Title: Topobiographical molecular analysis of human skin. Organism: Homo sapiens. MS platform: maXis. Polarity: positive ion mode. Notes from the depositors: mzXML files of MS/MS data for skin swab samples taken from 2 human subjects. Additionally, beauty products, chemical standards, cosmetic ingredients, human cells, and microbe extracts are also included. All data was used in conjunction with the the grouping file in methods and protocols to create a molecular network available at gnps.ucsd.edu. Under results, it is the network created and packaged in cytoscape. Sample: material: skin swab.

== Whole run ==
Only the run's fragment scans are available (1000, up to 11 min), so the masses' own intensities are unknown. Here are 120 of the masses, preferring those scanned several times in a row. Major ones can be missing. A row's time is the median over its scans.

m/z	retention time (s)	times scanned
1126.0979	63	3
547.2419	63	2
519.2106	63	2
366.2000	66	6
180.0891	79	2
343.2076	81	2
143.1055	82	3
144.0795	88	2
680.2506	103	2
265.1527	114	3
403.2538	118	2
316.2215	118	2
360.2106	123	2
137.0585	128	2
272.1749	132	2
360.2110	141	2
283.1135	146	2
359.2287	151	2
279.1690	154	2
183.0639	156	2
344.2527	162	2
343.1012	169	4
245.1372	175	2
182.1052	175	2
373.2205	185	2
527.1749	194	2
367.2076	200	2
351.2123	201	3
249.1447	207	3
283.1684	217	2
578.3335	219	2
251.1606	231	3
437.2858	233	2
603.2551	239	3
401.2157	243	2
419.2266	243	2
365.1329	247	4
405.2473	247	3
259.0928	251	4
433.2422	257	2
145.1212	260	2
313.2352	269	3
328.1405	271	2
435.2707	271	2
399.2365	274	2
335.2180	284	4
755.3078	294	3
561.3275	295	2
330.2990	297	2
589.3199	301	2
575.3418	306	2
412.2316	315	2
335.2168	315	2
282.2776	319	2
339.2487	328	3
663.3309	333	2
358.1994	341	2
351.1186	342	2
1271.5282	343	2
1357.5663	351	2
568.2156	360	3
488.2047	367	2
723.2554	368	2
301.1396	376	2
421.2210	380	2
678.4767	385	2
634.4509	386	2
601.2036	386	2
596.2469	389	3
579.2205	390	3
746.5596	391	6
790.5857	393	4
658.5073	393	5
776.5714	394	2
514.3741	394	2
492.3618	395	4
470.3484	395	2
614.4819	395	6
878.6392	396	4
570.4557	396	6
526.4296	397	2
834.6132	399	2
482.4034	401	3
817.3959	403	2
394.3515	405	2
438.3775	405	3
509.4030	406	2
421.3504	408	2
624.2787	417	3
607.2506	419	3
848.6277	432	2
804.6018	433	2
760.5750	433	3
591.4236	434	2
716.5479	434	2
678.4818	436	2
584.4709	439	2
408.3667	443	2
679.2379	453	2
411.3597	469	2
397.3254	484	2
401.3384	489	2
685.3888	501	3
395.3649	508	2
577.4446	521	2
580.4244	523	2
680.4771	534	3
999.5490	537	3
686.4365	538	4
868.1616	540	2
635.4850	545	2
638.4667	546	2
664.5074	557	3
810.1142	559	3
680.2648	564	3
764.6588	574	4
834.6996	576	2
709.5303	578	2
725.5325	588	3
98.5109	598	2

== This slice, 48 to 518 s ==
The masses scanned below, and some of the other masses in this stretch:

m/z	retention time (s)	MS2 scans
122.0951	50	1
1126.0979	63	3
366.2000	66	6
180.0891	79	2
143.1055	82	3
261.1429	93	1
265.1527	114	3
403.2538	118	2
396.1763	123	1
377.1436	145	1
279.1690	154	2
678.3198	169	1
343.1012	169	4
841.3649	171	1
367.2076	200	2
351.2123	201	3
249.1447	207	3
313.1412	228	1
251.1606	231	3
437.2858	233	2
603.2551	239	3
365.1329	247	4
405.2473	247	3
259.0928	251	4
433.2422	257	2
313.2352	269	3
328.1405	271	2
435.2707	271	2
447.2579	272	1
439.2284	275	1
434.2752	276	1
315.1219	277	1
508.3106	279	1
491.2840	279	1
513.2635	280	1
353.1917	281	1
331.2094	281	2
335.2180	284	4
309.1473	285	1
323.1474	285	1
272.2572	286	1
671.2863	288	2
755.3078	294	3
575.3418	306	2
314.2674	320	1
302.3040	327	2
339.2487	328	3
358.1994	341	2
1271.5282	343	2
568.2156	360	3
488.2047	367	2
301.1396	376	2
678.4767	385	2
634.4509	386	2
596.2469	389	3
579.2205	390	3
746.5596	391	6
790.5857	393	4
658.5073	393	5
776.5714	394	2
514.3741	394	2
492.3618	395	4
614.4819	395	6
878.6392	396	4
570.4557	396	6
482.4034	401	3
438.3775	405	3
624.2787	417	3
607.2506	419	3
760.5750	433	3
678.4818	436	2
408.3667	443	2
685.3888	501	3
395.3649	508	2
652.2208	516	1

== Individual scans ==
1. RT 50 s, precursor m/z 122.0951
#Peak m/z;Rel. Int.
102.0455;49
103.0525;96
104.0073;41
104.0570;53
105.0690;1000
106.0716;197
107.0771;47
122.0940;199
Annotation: Ion formula probably C8H12N+. A better scan would help confirm this.
Peaks: 105.0690: C8H9+ (NH3 lost); 122.0940: precursor

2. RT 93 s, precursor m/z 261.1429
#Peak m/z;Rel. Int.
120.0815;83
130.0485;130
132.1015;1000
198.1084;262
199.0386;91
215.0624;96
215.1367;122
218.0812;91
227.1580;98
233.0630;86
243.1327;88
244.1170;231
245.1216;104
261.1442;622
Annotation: [M+H]+ of C11H20N2O5; a weak lead is gamma-Glutamylleucine, CC(C)CC(NC(=O)CCC(N)C(=O)O)C(=O)O or something close to it. Class: Carboxylic acids and derivatives.
Structure candidates for C11H20N2O5 [M+H]+, most likely first: gamma-Glutamylleucine, CC(C)CC(NC(=O)CCC(N)C(=O)O)C(=O)O, p=0.22; gamma-Glu-Ile, CCC(C)C(NC(=O)CCC(N)C(=O)O)C(=O)O, p=0.15; 2-[[(4S)-4-amino-4-carboxybutanoyl]amino]hexanoic acid, CCCCC(NC(=O)CCC(N)C(=O)O)C(=O)O, p=0.11; something else, p=0.52
Peaks: 120.0815: C8H10N+; 130.0485: C5H8NO3+; 132.1015: C6H14NO2+; 215.1367: C10H19N2O3+ (CH2O2 lost); 243.1327: C11H19N2O4+ (H2O lost); 244.1170: C11H18NO5+ (NH3 lost); 261.1442: precursor

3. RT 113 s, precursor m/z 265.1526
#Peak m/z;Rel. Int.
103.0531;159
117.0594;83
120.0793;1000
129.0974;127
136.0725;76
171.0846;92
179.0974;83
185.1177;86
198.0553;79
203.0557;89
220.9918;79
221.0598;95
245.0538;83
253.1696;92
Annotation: Likely formula C14H20N2O3 ([M+H]+, ion C14H21N2O3+). A better scan would help confirm this.
Peaks: 103.0531: C8H7+; 120.0793: C8H10N+; 185.1177: C10H17O3+ (C4H4N2 lost)

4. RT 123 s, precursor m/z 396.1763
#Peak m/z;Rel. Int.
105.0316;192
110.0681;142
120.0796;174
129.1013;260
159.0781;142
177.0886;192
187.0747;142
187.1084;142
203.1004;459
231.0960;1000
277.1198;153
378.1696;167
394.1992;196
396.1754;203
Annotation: Ion formula probably C18H26N3O7+. This spectrum alone may not be enough to confirm it.
Peaks: 120.0796: C8H10N+; 129.1013: C6H13N2O+; 187.0747: C12H11O2+; 187.1084: C8H15N2O3+; 203.1004: C8H15N2O4+; 231.0960: C9H15N2O5+; 396.1754: precursor

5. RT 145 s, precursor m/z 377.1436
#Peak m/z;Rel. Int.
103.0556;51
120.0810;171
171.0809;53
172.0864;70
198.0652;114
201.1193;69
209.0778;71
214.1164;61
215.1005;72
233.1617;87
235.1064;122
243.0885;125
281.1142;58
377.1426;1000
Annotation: [M+H]+ of C17H20N4O6; best candidate, uncertain: Riboflavin, Cc1cc2nc3c(=O)[nH]c(=O)nc-3n(CC(O)C(O)C(O)CO)c2cc1C.
Structure candidates for C17H20N4O6 [M+H]+, most likely first: Riboflavin, Cc1cc2nc3c(=O)[nH]c(=O)nc-3n(CC(O)C(O)C(O)CO)c2cc1C, p=0.58; something else, p=0.42
Peaks: 120.0810: C8H10N+; 171.0809: C12H11O+; 172.0864: C10H10N3+; 198.0652: C11H8N3O+; 214.1164: C9H16N3O3+; 215.1005: C9H15N2O4+; 233.1617: C14H21N2O+; 235.1064: C12H15N2O3+; 243.0885: C12H11N4O2+; 377.1426: precursor

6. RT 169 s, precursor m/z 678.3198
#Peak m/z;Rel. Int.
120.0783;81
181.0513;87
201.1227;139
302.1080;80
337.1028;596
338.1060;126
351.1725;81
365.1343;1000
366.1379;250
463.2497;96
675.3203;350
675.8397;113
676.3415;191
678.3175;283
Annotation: Likely formula C19H22O5 ([2M+NH4]+, ion C38H48NO10+). Another ion of the same compound would help confirm this.
Peaks: 302.1080: C9H20NO10+; 351.1725: C26H23O+; 678.3175: precursor

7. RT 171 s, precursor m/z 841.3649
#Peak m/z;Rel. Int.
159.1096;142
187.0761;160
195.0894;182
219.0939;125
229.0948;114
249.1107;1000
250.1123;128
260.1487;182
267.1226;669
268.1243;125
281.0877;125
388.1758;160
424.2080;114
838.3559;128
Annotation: Composition C44H57O16+; not identified further. A better scan would help confirm this.
Peaks: 187.0761: C12H11O2+; 249.1107: C14H17O4+; 267.1226: C14H19O5+; 281.0877: C10H17O9+

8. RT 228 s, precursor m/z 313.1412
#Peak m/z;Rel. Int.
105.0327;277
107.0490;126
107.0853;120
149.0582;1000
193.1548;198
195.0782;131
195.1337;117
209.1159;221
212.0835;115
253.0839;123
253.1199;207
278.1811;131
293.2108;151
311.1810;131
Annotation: Likely formula C19H20O4 ([M+H]+, ion C19H21O4+). A better scan would help confirm this.
Peaks: 105.0327: C7H5O+; 107.0490: C7H7O+; 107.0853: C8H11+; 149.0582: C9H9O2+; 195.0782: C14H11O+; 209.1159: C12H17O3+; 253.0839: C16H13O3+ (C3H8O lost); 253.1199: C17H17O2+ (C2H4O2 lost)

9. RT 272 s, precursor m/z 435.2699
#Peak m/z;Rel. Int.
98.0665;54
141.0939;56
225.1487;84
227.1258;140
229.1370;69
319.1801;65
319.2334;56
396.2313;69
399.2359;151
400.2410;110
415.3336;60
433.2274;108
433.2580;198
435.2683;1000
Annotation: Ion formula probably C23H40NaO6+. Another ion of the same compound would help confirm this.

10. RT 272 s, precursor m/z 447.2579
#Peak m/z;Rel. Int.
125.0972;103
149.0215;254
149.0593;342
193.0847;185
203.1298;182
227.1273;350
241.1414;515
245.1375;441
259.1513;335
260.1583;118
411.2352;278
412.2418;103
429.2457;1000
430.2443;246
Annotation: Ion formula probably C22H39O9+.
Peaks: 125.0972: C8H13O+; 149.0215: C8H5O3+; 149.0593: C9H9O2+; 193.0847: C11H13O3+; 227.1273: C12H19O4+; 241.1414: C13H21O4+; 245.1375: C12H21O5+; 259.1513: C13H23O5+; 411.2352: C22H35O7+ (2 H2O lost); 429.2457: C22H37O8+ (H2O lost)

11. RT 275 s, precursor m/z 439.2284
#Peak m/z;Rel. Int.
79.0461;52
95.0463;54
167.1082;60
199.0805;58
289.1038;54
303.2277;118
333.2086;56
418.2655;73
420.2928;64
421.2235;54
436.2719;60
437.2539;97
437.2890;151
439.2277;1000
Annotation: Ion formula probably C21H36NaO8+. Another ion of the same compound would help confirm this.

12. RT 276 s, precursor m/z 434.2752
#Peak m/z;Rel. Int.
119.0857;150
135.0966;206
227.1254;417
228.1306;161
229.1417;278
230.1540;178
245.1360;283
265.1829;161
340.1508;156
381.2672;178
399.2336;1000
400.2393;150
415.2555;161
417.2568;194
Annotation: Ion formula probably C21H40NO8+. A better scan would help confirm this.

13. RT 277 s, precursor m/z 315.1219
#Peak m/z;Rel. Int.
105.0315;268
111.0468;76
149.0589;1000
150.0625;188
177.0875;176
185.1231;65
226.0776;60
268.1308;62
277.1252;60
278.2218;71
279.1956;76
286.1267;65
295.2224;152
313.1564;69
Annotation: [M+H]+ of C18H18O5; best candidate, uncertain: Diethylene glycol dibenzoate, O=C(OCCOCCOC(=O)c1ccccc1)c1ccccc1.
Structure candidates for C18H18O5 [M+H]+, most likely first: Diethylene glycol dibenzoate, O=C(OCCOCCOC(=O)c1ccccc1)c1ccccc1, p=0.56; something else, p=0.44
Peaks: 105.0315: C7H5O+; 149.0589: C9H9O2+

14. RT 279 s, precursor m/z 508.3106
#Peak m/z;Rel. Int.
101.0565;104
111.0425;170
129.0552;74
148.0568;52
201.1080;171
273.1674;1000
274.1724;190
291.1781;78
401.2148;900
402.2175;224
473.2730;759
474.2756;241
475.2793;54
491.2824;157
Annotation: Likely formula C24H42O10 ([M+NH4]+, ion C24H46NO10+). A better scan would help confirm this.
Structure candidates for C24H42O10 [M+NH4]+, most likely first: O=C(CCCCC(=O)OCCCCOC(=O)CCCCC(=O)OCCCCO)OCCCCO, p=0.33; something else, p=0.67
Peaks: 111.0425: C6H7O2+; 129.0552: C6H9O3+; 273.1674: C14H25O5+; 291.1781: C14H27O6+; 473.2730: C24H41O9+ (H2O + NH3 lost); 491.2824: C24H43O10+ (NH3 lost)

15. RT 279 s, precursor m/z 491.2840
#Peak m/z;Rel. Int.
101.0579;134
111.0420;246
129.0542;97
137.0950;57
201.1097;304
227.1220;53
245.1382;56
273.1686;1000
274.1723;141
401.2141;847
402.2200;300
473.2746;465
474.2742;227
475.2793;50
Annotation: Comes out with scan 14, and the two masses fit one molecule, C24H42O10, as [M+NH4]+ there and [M+H]+ here. [M+H]+ of C24H42O10; best candidate, uncertain: O=C(CCCCC(=O)OCCCCOC(=O)CCCCC(=O)OCCCCO)OCCCCO. Class: Carboxylic acids and derivatives.
Structure candidates for C24H42O10 [M+H]+, most likely first: O=C(CCCCC(=O)OCCCCOC(=O)CCCCC(=O)OCCCCO)OCCCCO, p=0.62; something else, p=0.38
Peaks: 101.0579: C5H9O2+; 111.0420: C6H7O2+; 129.0542: C6H9O3+; 137.0950: C9H13O+; 201.1097: C10H17O4+; 245.1382: C12H21O5+; 273.1686: C14H25O5+; 401.2141: C20H33O8+ (C4H10O2 lost); 473.2746: C24H41O9+ (H2O lost)

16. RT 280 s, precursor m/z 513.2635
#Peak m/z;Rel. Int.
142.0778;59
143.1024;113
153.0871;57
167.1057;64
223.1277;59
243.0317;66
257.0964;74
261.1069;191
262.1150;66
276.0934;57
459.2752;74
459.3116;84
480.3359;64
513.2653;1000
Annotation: Appears at about the same time as scan 15, and together they fit one molecule, C24H42O10, as [M+H]+ there and [M+Na]+ here. [M+Na]+ of C24H42O10; best candidate, uncertain: O=C(CCCCC(=O)OCCCCOC(=O)CCCCC(=O)OCCCCO)OCCCCO. Class: Carboxylic acids and derivatives. Another ion of the same compound would help confirm this.
Peaks: 153.0871: C7H14NaO2+; 167.1057: C10H15O2+; 223.1277: C11H20NaO3+; 243.0317: C6H11O10+; 261.1069: C13H18NaO4+; 513.2653: precursor

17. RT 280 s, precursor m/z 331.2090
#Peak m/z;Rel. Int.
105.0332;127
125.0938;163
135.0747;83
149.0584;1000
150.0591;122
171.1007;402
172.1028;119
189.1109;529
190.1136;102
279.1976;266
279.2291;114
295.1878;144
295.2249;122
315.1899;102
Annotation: Ion formula probably C17H31O6+. A better scan would help confirm this.
Peaks: 105.0332: C7H5O+; 125.0938: C8H13O+; 149.0584: C9H9O2+; 171.1007: C9H15O3+; 189.1109: C9H17O4+; 295.1878: C17H27O4+ (2 H2O lost)

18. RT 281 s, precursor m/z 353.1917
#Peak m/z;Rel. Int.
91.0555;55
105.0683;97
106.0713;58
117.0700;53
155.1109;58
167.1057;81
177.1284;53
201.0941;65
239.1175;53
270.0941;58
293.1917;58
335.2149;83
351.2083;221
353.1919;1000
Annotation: Ion formula probably C17H30NaO6+. Another ion of the same compound would help confirm this.

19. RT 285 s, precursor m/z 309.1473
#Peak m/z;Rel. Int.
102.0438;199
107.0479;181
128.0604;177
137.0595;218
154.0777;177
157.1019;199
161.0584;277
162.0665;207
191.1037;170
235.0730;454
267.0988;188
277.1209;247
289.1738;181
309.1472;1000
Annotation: Ion formula probably C20H21O3+. A better scan would help confirm this.
Peaks: 107.0479: C7H7O+; 137.0595: C8H9O2+; 157.1019: C12H13+; 161.0584: C10H9O2+; 191.1037: C12H15O2+; 235.0730: C16H11O2+ (C4H10O lost); 267.0988: C17H15O3+ (C3H6 lost); 277.1209: C19H17O2+ (CH4O lost); 309.1472: precursor

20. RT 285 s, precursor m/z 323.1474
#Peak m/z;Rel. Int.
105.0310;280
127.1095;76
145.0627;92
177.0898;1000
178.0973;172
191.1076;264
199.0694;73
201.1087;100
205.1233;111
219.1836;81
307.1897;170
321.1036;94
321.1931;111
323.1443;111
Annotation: Likely formula C17H22O6 ([M+H]+, ion C17H23O6+). A better scan would help confirm this.
Peaks: 127.1095: C8H15O+; 145.0627: C10H9O+; 177.0898: C11H13O2+; 191.1076: C12H15O2+; 201.1087: C10H17O4+; 205.1233: C13H17O2+; 323.1443: precursor

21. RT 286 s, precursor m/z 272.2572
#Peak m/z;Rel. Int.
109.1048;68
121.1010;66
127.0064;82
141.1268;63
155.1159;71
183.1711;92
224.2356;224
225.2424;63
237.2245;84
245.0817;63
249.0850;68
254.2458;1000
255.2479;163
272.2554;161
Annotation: Likely formula C16H33NO2 ([M+H]+, ion C16H34NO2+).
Peaks: 121.1010: C9H13+; 141.1268: C9H17O+; 183.1711: C12H23O+ (C4H11NO lost); 224.2356: C15H30N+ (CH4O2 lost); 254.2458: C16H32NO+ (H2O lost); 272.2554: precursor

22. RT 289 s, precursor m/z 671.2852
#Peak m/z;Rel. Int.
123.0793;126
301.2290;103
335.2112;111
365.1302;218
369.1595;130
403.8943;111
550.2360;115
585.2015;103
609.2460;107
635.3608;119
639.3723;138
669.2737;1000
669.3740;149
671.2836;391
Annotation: Composition C30H48NaO15+; not identified further. Another ion of the same compound would help confirm this.

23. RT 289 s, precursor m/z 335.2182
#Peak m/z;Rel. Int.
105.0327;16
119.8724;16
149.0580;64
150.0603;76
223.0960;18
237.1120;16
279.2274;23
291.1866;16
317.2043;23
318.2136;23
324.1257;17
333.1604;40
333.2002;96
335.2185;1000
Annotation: Ion formula probably C20H31O4+. A better scan would help confirm this.

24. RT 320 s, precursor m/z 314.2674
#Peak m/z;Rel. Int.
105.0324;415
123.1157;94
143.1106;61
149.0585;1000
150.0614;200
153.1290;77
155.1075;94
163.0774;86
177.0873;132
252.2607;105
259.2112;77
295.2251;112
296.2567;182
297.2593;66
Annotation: Ion formula probably C18H36NO3+.

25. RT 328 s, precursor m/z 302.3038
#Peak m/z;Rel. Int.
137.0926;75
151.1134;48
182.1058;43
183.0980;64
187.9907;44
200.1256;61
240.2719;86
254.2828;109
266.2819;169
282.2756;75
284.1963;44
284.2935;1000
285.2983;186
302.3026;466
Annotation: Ion formula probably C18H40NO2+.
Peaks: 254.2828: C17H36N+ (CH4O2 lost); 266.2819: C18H36N+ (2 H2O lost); 284.2935: C18H38NO+ (H2O lost); 302.3026: precursor

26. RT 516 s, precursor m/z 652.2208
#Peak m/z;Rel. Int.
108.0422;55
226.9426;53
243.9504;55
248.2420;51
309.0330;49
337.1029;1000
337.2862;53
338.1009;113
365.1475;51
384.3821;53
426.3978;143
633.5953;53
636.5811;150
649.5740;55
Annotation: Ion formula probably C36H36NaO10+. The selected precursor is its M+1 isotope peak.

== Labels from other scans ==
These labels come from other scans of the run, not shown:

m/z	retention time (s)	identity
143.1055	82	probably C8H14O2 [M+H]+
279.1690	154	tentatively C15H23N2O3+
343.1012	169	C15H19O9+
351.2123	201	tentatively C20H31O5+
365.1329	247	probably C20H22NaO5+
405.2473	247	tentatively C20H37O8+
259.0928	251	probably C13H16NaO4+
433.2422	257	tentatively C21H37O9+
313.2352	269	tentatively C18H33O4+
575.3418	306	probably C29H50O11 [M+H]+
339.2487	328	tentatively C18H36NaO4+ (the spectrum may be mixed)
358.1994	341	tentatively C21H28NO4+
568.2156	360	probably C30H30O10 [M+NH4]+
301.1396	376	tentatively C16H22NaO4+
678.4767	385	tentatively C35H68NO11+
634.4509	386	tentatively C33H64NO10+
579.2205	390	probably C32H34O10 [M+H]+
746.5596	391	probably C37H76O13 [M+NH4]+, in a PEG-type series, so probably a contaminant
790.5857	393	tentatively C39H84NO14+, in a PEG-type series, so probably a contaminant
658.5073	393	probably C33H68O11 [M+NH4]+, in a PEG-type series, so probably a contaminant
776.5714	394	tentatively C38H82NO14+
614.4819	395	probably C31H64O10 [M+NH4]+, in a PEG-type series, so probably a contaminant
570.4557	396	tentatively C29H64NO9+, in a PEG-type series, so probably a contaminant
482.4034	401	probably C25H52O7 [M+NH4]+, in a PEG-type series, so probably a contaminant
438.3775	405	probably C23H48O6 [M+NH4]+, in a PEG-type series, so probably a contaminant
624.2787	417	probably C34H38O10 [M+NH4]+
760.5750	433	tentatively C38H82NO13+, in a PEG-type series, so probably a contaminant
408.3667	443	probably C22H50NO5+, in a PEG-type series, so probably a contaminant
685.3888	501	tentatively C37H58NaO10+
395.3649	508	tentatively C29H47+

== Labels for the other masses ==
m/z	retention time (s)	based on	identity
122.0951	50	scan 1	tentatively C8H12N+
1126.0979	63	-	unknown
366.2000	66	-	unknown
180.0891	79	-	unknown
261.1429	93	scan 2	tentatively gamma-Glutamylleucine or an isomer, C11H20N2O5 [M+H]+
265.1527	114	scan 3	probably C14H20N2O3 [M+H]+
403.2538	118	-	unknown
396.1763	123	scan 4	tentatively C18H26N3O7+
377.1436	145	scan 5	tentatively Riboflavin, C17H20N4O6 [M+H]+
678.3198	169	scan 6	probably C19H22O5 [2M+NH4]+
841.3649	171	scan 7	probably C44H57O16+
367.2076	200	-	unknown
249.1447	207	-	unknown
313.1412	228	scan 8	probably C19H20O4 [M+H]+
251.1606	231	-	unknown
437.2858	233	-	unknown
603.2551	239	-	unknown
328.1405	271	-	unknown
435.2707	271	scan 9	tentatively C23H40NaO6+
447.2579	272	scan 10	tentatively C22H39O9+
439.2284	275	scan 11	tentatively C21H36NaO8+
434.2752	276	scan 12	tentatively C21H40NO8+
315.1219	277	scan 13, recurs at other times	tentatively Diethylene glycol dibenzoate, C18H18O5 [M+H]+, usually a lab contaminant (perhaps background, or a peak's tail)
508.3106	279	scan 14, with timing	probably [M+NH4]+ of the molecule that gives 491.2840 (C24H42O10), usually a lab contaminant
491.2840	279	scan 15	tentatively O=C(CCCCC(=O)OCCCCOC(=O)CCCCC(=O)OCCCCO)OCCCCO, C24H42O10 [M+H]+, usually a lab contaminant
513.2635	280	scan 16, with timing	probably [M+Na]+ of the molecule that gives 491.2840 (C24H42O10), usually a lab contaminant
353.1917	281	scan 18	tentatively C17H30NaO6+
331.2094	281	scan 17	tentatively C17H31O6+
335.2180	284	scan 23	tentatively C20H31O4+
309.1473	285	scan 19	tentatively C20H21O3+
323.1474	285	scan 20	probably C17H22O6 [M+H]+
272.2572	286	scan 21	probably C16H33NO2 [M+H]+
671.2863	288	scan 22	probably C30H48NaO15+
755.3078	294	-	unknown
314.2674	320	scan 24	tentatively C18H36NO3+
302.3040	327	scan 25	tentatively C18H40NO2+
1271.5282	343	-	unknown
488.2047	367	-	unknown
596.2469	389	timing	probably [M+NH4]+ of the molecule that gives 579.2205 (C32H34O10)
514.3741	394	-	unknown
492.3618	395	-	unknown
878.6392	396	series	probably a PEG-type polymer or detergent, one of a series 44.026 Da apart in neutral mass
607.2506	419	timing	probably [M+H]+ of the molecule that gives 624.2787 (C34H38O10)
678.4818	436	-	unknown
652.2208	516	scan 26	perhaps an isotope peak of C36H36NaO10+

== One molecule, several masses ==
- At 279 s, 3 masses probably come from one molecule, tentatively O=C(CCCCC(=O)OCCCCOC(=O)CCCCC(=O)OCCCCO)OCCCCO (C24H42O10), usually a lab contaminant: 491.2840 [M+H]+, 513.2635 [M+Na]+ and 508.3106 [M+NH4]+.
- At 390 s, 2 masses probably come from one molecule, C32H34O10: 579.2205 [M+H]+ and 596.2469 [M+NH4]+.
- At 417 s, 2 masses probably come from one molecule, C34H38O10: 624.2787 [M+NH4]+ and 607.2506 [M+H]+.